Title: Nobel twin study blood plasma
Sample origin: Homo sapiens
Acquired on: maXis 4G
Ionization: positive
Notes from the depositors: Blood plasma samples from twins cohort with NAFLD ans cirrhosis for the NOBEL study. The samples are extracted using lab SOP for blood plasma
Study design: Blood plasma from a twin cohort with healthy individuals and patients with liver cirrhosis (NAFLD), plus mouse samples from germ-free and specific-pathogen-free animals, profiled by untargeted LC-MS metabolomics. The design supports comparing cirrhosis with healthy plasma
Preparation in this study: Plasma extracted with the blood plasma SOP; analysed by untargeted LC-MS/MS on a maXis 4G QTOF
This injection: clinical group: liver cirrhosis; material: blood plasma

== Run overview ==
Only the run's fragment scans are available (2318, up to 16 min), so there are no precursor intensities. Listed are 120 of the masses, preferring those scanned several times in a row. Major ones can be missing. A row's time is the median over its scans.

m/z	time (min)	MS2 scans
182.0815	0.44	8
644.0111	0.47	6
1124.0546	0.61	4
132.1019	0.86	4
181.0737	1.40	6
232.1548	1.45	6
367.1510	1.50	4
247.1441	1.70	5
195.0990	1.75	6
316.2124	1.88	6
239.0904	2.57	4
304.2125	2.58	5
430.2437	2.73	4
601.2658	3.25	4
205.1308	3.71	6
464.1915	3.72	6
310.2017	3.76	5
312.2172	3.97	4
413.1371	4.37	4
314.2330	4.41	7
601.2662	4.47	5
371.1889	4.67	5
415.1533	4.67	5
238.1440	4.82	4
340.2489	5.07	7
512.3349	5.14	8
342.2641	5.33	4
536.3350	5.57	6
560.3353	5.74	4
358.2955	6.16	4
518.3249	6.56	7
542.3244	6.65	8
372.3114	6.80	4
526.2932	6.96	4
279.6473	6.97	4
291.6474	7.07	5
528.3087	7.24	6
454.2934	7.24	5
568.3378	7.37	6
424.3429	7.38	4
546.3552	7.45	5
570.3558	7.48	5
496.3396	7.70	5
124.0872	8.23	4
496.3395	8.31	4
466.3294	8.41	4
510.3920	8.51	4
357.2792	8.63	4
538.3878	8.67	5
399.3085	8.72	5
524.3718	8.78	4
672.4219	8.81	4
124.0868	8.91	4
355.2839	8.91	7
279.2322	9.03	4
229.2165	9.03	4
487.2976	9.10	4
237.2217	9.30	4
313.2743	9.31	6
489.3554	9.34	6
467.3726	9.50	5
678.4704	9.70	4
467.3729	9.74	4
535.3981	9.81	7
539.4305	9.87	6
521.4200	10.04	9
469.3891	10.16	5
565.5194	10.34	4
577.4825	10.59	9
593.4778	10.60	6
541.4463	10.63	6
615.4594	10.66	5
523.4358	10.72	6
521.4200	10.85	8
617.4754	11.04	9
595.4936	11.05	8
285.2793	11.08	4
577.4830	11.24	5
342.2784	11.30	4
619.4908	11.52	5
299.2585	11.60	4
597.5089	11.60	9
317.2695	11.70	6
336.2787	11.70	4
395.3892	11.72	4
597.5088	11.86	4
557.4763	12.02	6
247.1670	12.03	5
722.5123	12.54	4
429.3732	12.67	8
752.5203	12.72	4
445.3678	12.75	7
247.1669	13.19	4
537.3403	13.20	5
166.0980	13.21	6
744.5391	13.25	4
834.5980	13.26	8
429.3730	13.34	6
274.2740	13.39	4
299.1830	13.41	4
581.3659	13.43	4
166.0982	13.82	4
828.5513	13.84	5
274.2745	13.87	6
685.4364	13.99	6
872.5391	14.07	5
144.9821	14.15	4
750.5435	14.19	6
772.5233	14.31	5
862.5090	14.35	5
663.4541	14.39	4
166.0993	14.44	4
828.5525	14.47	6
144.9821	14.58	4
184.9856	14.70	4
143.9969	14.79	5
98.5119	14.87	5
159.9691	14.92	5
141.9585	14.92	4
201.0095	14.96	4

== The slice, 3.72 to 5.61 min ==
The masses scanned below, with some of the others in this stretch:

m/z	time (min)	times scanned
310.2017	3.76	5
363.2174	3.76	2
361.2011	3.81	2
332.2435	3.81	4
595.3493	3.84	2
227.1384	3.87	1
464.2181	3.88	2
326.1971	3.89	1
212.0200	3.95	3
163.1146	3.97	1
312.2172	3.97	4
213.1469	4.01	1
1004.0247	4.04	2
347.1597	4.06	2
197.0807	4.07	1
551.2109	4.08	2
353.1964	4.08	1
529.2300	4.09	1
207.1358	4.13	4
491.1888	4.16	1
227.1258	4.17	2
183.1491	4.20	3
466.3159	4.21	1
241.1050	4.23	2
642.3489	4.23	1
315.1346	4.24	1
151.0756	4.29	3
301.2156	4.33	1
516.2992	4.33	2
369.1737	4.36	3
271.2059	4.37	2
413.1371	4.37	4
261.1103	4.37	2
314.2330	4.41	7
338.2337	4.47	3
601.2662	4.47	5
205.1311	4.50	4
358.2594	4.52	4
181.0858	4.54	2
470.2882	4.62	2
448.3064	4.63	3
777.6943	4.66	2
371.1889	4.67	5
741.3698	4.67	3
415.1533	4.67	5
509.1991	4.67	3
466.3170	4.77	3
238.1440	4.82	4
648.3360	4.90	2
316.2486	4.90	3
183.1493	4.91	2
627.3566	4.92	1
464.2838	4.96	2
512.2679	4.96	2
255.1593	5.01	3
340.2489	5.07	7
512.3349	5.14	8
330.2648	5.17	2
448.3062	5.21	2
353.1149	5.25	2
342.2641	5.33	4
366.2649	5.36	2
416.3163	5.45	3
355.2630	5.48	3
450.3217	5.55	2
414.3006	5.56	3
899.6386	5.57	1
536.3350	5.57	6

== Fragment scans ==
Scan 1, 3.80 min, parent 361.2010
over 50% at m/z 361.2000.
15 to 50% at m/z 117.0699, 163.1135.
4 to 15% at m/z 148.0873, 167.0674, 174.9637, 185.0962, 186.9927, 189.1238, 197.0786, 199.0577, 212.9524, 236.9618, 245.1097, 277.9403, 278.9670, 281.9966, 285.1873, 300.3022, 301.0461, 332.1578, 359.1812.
Ion formula C21H29O5+; adduct and structure open. A better scan would help confirm this.

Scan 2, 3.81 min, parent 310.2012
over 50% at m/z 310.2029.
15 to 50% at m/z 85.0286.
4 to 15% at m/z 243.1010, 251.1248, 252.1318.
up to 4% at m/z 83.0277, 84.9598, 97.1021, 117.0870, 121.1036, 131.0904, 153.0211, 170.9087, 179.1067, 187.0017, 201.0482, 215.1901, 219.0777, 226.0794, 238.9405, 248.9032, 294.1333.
Best ion formula, uncertain: C17H28NO4+.

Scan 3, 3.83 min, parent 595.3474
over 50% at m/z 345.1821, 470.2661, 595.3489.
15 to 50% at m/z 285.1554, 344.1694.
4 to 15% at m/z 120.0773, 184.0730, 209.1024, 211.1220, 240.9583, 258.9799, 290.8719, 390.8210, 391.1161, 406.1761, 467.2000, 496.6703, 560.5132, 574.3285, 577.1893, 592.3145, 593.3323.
Best ion formula, uncertain: C33H47N4O6+. A better scan would help confirm this.

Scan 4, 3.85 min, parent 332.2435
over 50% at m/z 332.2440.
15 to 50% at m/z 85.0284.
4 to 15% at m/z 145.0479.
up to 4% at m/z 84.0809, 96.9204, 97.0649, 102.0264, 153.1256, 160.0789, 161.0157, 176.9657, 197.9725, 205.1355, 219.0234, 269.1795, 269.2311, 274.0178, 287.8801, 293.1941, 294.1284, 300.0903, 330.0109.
A weak lead: CAR 10:0;O, C17H33NO5, [M+H]+.

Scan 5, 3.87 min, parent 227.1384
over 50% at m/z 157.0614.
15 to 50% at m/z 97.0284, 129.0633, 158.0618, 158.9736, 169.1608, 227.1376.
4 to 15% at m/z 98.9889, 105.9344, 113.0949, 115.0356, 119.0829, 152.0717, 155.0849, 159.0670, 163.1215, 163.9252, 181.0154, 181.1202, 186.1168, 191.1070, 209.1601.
Ion formula C11H19N2O3+; adduct and structure open. A better scan would help confirm this.

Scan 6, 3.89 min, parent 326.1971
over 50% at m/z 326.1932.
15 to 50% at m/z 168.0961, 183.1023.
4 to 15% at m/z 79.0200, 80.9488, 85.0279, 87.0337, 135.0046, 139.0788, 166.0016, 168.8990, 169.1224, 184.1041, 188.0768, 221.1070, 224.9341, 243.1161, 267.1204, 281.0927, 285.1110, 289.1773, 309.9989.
Fragments with one fitting formula: 169.1224 C10H17O2+, 85.0279 C4H5O2+.

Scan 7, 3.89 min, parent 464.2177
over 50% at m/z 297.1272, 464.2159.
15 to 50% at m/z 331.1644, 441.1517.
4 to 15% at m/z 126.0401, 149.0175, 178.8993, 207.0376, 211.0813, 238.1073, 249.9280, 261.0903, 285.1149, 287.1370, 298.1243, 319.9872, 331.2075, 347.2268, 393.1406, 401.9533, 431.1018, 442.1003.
Best ion formula, uncertain: C26H30N3O5+. A better scan would help confirm this.

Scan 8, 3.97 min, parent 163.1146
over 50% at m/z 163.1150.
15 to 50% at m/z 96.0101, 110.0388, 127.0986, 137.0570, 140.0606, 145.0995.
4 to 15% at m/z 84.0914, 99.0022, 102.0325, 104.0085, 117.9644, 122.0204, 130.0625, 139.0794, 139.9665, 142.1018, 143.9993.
Best ion formula, uncertain: C8H19OS+. A better scan would help confirm this. Much of the strong signal is not assigned to this ion.

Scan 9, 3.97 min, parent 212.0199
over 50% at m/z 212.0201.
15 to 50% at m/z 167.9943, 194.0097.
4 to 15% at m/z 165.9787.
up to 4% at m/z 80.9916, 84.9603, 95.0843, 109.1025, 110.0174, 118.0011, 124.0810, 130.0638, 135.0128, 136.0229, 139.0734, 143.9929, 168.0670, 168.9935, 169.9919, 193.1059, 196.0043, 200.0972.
Tentatively 2-(1,3-benzothiazol-2-ylsulfanyl)ethanol, OCCSc1nc2ccccc2s1 (C9H9NOS2, [M+H]+). Estimated probability 0.56. Class: Benzothiazoles. A better scan would help confirm this.
Peak formulas, by exact mass: 165.9787: C7H4NS2+ | 167.9943: C7H6NS2+ | 194.0097: C9H8NS2+ | 212.0201: C9H10NOS2+ (precursor)
Chance of each structure for C9H9NOS2 [M+H]+: 2-(1,3-benzothiazol-2-ylsulfanyl)ethanol, OCCSc1nc2ccccc2s1 0.56 | something else 0.44

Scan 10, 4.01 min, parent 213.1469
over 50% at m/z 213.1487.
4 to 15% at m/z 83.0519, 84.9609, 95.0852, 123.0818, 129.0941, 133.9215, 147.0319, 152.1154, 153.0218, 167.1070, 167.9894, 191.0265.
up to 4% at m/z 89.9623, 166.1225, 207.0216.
Fragments with one fitting formula: 167.1070 C10H15O2+, 166.1225 C10H16NO+, 95.0852 C7H11+.

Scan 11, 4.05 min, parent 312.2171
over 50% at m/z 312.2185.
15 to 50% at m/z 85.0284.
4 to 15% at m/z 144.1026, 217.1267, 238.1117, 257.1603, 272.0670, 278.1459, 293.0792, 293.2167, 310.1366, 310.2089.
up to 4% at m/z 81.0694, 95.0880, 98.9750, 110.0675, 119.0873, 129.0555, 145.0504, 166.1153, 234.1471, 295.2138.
Best ion formula, uncertain: C17H30NO4+.

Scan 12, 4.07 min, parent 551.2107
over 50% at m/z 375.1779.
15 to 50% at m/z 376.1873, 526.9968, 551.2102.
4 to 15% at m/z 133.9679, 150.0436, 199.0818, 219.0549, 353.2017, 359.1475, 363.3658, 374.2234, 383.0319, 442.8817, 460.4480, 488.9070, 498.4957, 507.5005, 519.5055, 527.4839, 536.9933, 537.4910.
Best ion formula, uncertain: C25H36NaO12+. Estimated probability 0.56.
Peak formulas, by exact mass: 199.0818: C6H15O7+ | 359.1475: C18H24NaO6+ | 375.1779: C19H28NaO6+ | 376.1873: C21H28O6+• | 551.2102: C25H36NaO12+ (precursor)

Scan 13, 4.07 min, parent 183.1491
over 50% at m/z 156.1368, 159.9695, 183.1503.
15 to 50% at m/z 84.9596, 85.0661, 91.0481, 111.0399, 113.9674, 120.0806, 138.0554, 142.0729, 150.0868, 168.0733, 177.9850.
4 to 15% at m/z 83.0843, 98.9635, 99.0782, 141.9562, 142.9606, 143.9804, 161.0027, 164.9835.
Ion formula C10H19N2O+; adduct and structure open. A better scan would help confirm this. Much of the strong signal is not assigned to this ion.

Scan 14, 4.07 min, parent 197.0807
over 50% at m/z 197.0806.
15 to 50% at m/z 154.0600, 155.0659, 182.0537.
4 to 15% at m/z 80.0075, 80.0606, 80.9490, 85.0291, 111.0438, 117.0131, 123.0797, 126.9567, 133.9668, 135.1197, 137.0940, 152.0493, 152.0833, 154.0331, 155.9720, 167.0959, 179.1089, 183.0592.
Best ion formula, uncertain: C10H13O4+.

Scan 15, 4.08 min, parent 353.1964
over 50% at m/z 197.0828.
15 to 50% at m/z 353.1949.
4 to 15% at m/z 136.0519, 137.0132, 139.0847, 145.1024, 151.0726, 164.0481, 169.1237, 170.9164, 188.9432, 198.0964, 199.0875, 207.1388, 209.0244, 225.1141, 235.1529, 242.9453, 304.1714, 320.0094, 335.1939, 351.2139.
Best ion formula, uncertain: C19H29O6+. A better scan would help confirm this.

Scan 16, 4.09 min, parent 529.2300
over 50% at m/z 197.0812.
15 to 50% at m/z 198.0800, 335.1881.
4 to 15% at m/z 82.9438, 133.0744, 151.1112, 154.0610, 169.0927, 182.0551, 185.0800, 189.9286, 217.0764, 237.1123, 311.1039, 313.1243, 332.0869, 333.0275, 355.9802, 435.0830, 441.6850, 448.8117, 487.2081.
Fragments with one fitting formula: 154.0610 C6H8N3O2+, 151.1112 C10H15O+.

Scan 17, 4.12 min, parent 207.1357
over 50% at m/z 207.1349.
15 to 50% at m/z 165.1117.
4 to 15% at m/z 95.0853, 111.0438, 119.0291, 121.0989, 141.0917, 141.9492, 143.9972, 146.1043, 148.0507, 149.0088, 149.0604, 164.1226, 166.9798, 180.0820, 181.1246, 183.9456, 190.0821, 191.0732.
Best ion formula, uncertain: C11H20NaO2+. Another ion of the same compound would help confirm this.

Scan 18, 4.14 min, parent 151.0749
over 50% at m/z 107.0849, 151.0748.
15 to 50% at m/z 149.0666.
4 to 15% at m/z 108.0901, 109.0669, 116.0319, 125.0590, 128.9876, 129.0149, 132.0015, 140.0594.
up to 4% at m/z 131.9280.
Ion C9H11O2+, likely [M+H]+ of C9H10O2; structure open. A better scan would help confirm this. Estimated probability 0.88.
Peak formulas, by exact mass: 107.0849: C8H11+ | 125.0590: C7H9O2+ | 151.0748: C9H11O2+ (precursor)
Chance of each structure for C9H10O2 [M+H]+: Hydrocinnamic acid, O=C(O)CCc1ccccc1 0.43 | 3-(cyclohexen-1-yl)prop-2-ynoic acid, O=C(O)C#CC1=CCCCC1 0.04 | something else 0.53

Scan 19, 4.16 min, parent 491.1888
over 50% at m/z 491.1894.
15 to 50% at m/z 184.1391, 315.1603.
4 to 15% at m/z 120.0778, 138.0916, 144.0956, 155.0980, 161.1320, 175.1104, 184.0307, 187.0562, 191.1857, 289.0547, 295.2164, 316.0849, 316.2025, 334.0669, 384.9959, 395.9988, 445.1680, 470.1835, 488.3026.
Best ion formula, uncertain: C23H32NaO10+. A better scan would help confirm this.

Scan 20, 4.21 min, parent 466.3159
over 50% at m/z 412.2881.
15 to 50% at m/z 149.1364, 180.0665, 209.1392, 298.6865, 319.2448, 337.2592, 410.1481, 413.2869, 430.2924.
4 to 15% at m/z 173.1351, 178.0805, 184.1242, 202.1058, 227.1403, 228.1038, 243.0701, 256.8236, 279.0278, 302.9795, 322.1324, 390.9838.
Best ion formula, uncertain: C26H44NO6+.

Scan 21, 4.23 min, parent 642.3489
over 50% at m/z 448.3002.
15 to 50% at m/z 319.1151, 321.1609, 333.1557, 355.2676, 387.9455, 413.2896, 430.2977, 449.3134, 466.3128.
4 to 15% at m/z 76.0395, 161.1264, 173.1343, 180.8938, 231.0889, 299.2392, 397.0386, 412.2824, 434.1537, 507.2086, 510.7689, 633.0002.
Best ion formula, uncertain: C32H52NO12+. A better scan would help confirm this.

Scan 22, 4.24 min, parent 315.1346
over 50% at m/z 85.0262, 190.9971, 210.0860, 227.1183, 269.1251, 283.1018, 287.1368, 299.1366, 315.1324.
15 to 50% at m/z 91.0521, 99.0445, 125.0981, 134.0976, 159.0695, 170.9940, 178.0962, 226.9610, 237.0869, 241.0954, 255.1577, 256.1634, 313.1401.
Ion formula C17H19N2O4+; adduct and structure open. A better scan would help confirm this.

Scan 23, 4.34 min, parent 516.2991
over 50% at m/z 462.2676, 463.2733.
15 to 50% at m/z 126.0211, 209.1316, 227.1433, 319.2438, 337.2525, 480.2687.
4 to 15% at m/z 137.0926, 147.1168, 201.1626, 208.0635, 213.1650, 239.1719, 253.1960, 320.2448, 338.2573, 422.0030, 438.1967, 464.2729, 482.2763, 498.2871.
[M+H]+ of C26H45NO7S; a weak lead is Taurocholic acid, CC(CCC(=O)NCCS(=O)(=O)O)C1CCC2C3C(O)CC4CC(O)CCC4(C)C3CC(O)C12C or something close to it. Estimated probability 0.65. Class: Steroids and steroid derivatives.
Peak formulas, by exact mass: 126.0211: C2H8NO3S+ | 147.1168: C11H15+ | 208.0635: C7H14NO4S+ | 209.1316: C16H17+ | 227.1433: C16H19O+ | 337.2525: C24H33O+ | 462.2676: C26H40NO4S+ | 463.2733: C23H43O7S+ | 498.2871: C26H44NO6S+

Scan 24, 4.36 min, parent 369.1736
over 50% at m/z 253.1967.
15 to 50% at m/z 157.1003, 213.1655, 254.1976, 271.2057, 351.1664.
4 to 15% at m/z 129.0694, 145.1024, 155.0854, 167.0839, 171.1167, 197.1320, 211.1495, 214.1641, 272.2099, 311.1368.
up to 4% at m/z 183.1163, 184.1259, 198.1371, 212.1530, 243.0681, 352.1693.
Ion formula C19H29O5S+; adduct and structure open. A better scan would help confirm this.

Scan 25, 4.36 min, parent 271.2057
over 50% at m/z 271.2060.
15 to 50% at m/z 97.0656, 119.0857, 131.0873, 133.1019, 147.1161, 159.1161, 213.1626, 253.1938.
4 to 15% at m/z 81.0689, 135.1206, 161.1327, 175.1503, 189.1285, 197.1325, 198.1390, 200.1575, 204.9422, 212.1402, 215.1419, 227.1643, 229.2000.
Ion formula C19H27O+; adduct and structure open. A better scan would help confirm this.

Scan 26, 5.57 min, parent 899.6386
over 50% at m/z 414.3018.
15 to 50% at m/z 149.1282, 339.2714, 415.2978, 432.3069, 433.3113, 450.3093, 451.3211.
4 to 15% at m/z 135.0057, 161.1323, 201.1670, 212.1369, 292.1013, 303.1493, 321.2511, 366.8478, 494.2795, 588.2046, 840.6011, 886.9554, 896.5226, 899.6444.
Best ion formula, uncertain: C52H87N2O10+. Estimated probability 0.78.
Peak formulas, by exact mass: 149.1282: C6H17N2O2+ | 161.1323: C12H17+ | 303.1493: C20H19N2O+ | 414.3018: C29H38N2+• | 433.3113: C30H41O2+ | 450.3093: C25H42N2O5+• | 451.3211: C30H43O3+ | 899.6444: C52H87N2O10+ (precursor)

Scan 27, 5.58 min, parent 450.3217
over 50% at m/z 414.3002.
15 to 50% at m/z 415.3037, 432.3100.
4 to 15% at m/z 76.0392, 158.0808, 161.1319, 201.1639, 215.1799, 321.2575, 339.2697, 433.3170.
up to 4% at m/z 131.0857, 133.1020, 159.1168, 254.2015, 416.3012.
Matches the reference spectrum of Glycoursodeoxycholic acid. Formula C26H43NO5, ion [M+H]+, structure O=C(CCC(C)C1CCC2C3C(O)CC4CC(O)CCC4(C)C3CCC12C)NCC(=O)O. The isomer Glycohyodeoxycholic acid (CC(CCC(=O)NCC(=O)O)C1CCC2C3CC(O)C4CC(O)CCC4(C)C3CCC12C) fits about as well. Belongs to Lipids and lipid-like molecules > Steroids and steroid derivatives.
Peak formulas, by exact mass: 158.0808: C7H12NO3+ | 161.1319: C12H17+ | 201.1639: C15H21+ | 215.1799: C16H23+ | 321.2575: C24H33+ | 414.3002: C26H40NO3+ | 432.3100: C26H42NO4+

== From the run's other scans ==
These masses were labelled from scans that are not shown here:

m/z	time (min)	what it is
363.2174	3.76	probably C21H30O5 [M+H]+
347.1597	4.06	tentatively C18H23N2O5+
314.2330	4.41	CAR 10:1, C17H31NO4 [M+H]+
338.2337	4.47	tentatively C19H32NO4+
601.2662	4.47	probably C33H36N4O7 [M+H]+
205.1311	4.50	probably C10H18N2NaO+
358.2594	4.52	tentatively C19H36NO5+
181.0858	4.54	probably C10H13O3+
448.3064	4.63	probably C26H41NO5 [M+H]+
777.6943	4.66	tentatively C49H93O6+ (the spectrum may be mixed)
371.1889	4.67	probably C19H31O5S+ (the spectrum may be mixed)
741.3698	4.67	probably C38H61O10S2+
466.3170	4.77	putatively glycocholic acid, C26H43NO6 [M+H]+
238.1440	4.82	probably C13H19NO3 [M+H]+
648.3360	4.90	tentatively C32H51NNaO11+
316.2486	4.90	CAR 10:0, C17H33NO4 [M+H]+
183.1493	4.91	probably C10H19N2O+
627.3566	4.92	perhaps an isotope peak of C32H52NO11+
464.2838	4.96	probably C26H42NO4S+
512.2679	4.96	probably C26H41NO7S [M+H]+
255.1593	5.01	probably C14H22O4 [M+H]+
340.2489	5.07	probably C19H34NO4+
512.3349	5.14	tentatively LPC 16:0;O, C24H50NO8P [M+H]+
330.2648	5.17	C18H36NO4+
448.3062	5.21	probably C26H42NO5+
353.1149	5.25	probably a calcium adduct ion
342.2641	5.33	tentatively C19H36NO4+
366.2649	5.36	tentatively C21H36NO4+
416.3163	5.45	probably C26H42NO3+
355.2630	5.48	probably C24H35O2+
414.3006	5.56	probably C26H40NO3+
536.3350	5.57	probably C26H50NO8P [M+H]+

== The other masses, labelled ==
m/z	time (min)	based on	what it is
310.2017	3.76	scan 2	tentatively C17H28NO4+
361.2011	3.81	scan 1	probably C21H29O5+
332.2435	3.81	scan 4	tentatively CAR 10:0;O, C17H33NO5 [M+H]+
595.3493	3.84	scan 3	tentatively C33H47N4O6+
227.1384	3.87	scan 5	probably C11H19N2O3+
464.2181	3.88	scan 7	tentatively C26H30N3O5+
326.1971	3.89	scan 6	not assigned
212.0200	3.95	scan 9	tentatively 2-(1,3-benzothiazol-2-ylsulfanyl)ethanol, C9H9NOS2 [M+H]+, usually a lab contaminant
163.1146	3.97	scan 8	tentatively C8H19OS+ (the spectrum may be mixed)
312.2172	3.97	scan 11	tentatively C17H30NO4+
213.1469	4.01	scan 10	not assigned
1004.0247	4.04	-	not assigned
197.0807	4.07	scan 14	tentatively C10H13O4+
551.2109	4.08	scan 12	tentatively C25H36NaO12+
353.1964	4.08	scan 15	tentatively C19H29O6+
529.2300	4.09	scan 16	not assigned
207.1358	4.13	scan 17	tentatively C11H20NaO2+
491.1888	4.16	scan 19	tentatively C23H32NaO10+
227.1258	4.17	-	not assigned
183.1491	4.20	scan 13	probably C10H19N2O+ (the spectrum may be mixed)
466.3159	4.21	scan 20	tentatively C26H44NO6+
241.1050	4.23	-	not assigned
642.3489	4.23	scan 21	tentatively C32H52NO12+
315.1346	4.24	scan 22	probably C17H19N2O4+
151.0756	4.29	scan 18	probably C9H10O2 [M+H]+
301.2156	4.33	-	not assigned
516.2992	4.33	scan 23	tentatively Taurocholic acid or an isomer, C26H45NO7S [M+H]+
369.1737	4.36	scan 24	probably C19H29O5S+
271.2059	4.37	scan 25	probably C19H27O+
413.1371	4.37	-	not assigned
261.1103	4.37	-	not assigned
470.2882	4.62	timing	probably [M+Na]+ of the molecule that gives 448.3064 (C26H41NO5)
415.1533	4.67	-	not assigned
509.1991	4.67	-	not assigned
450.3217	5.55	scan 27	putatively Glycoursodeoxycholic acid or an isomer, C26H43NO5 [M+H]+
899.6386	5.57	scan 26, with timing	probably [2M+H]+ of the molecule that gives 450.3217 (putatively Glycoursodeoxycholic acid or an isomer)

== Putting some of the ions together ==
- At 4.63 min, 2 masses probably come from one molecule, C26H41NO5: 448.3064 [M+H]+ and 470.2882 [M+Na]+.
- At 5.55 min, 2 masses probably come from one molecule, putatively Glycoursodeoxycholic acid or an isomer (C26H43NO5): 450.3217 [M+H]+ and 899.6386 [2M+H]+.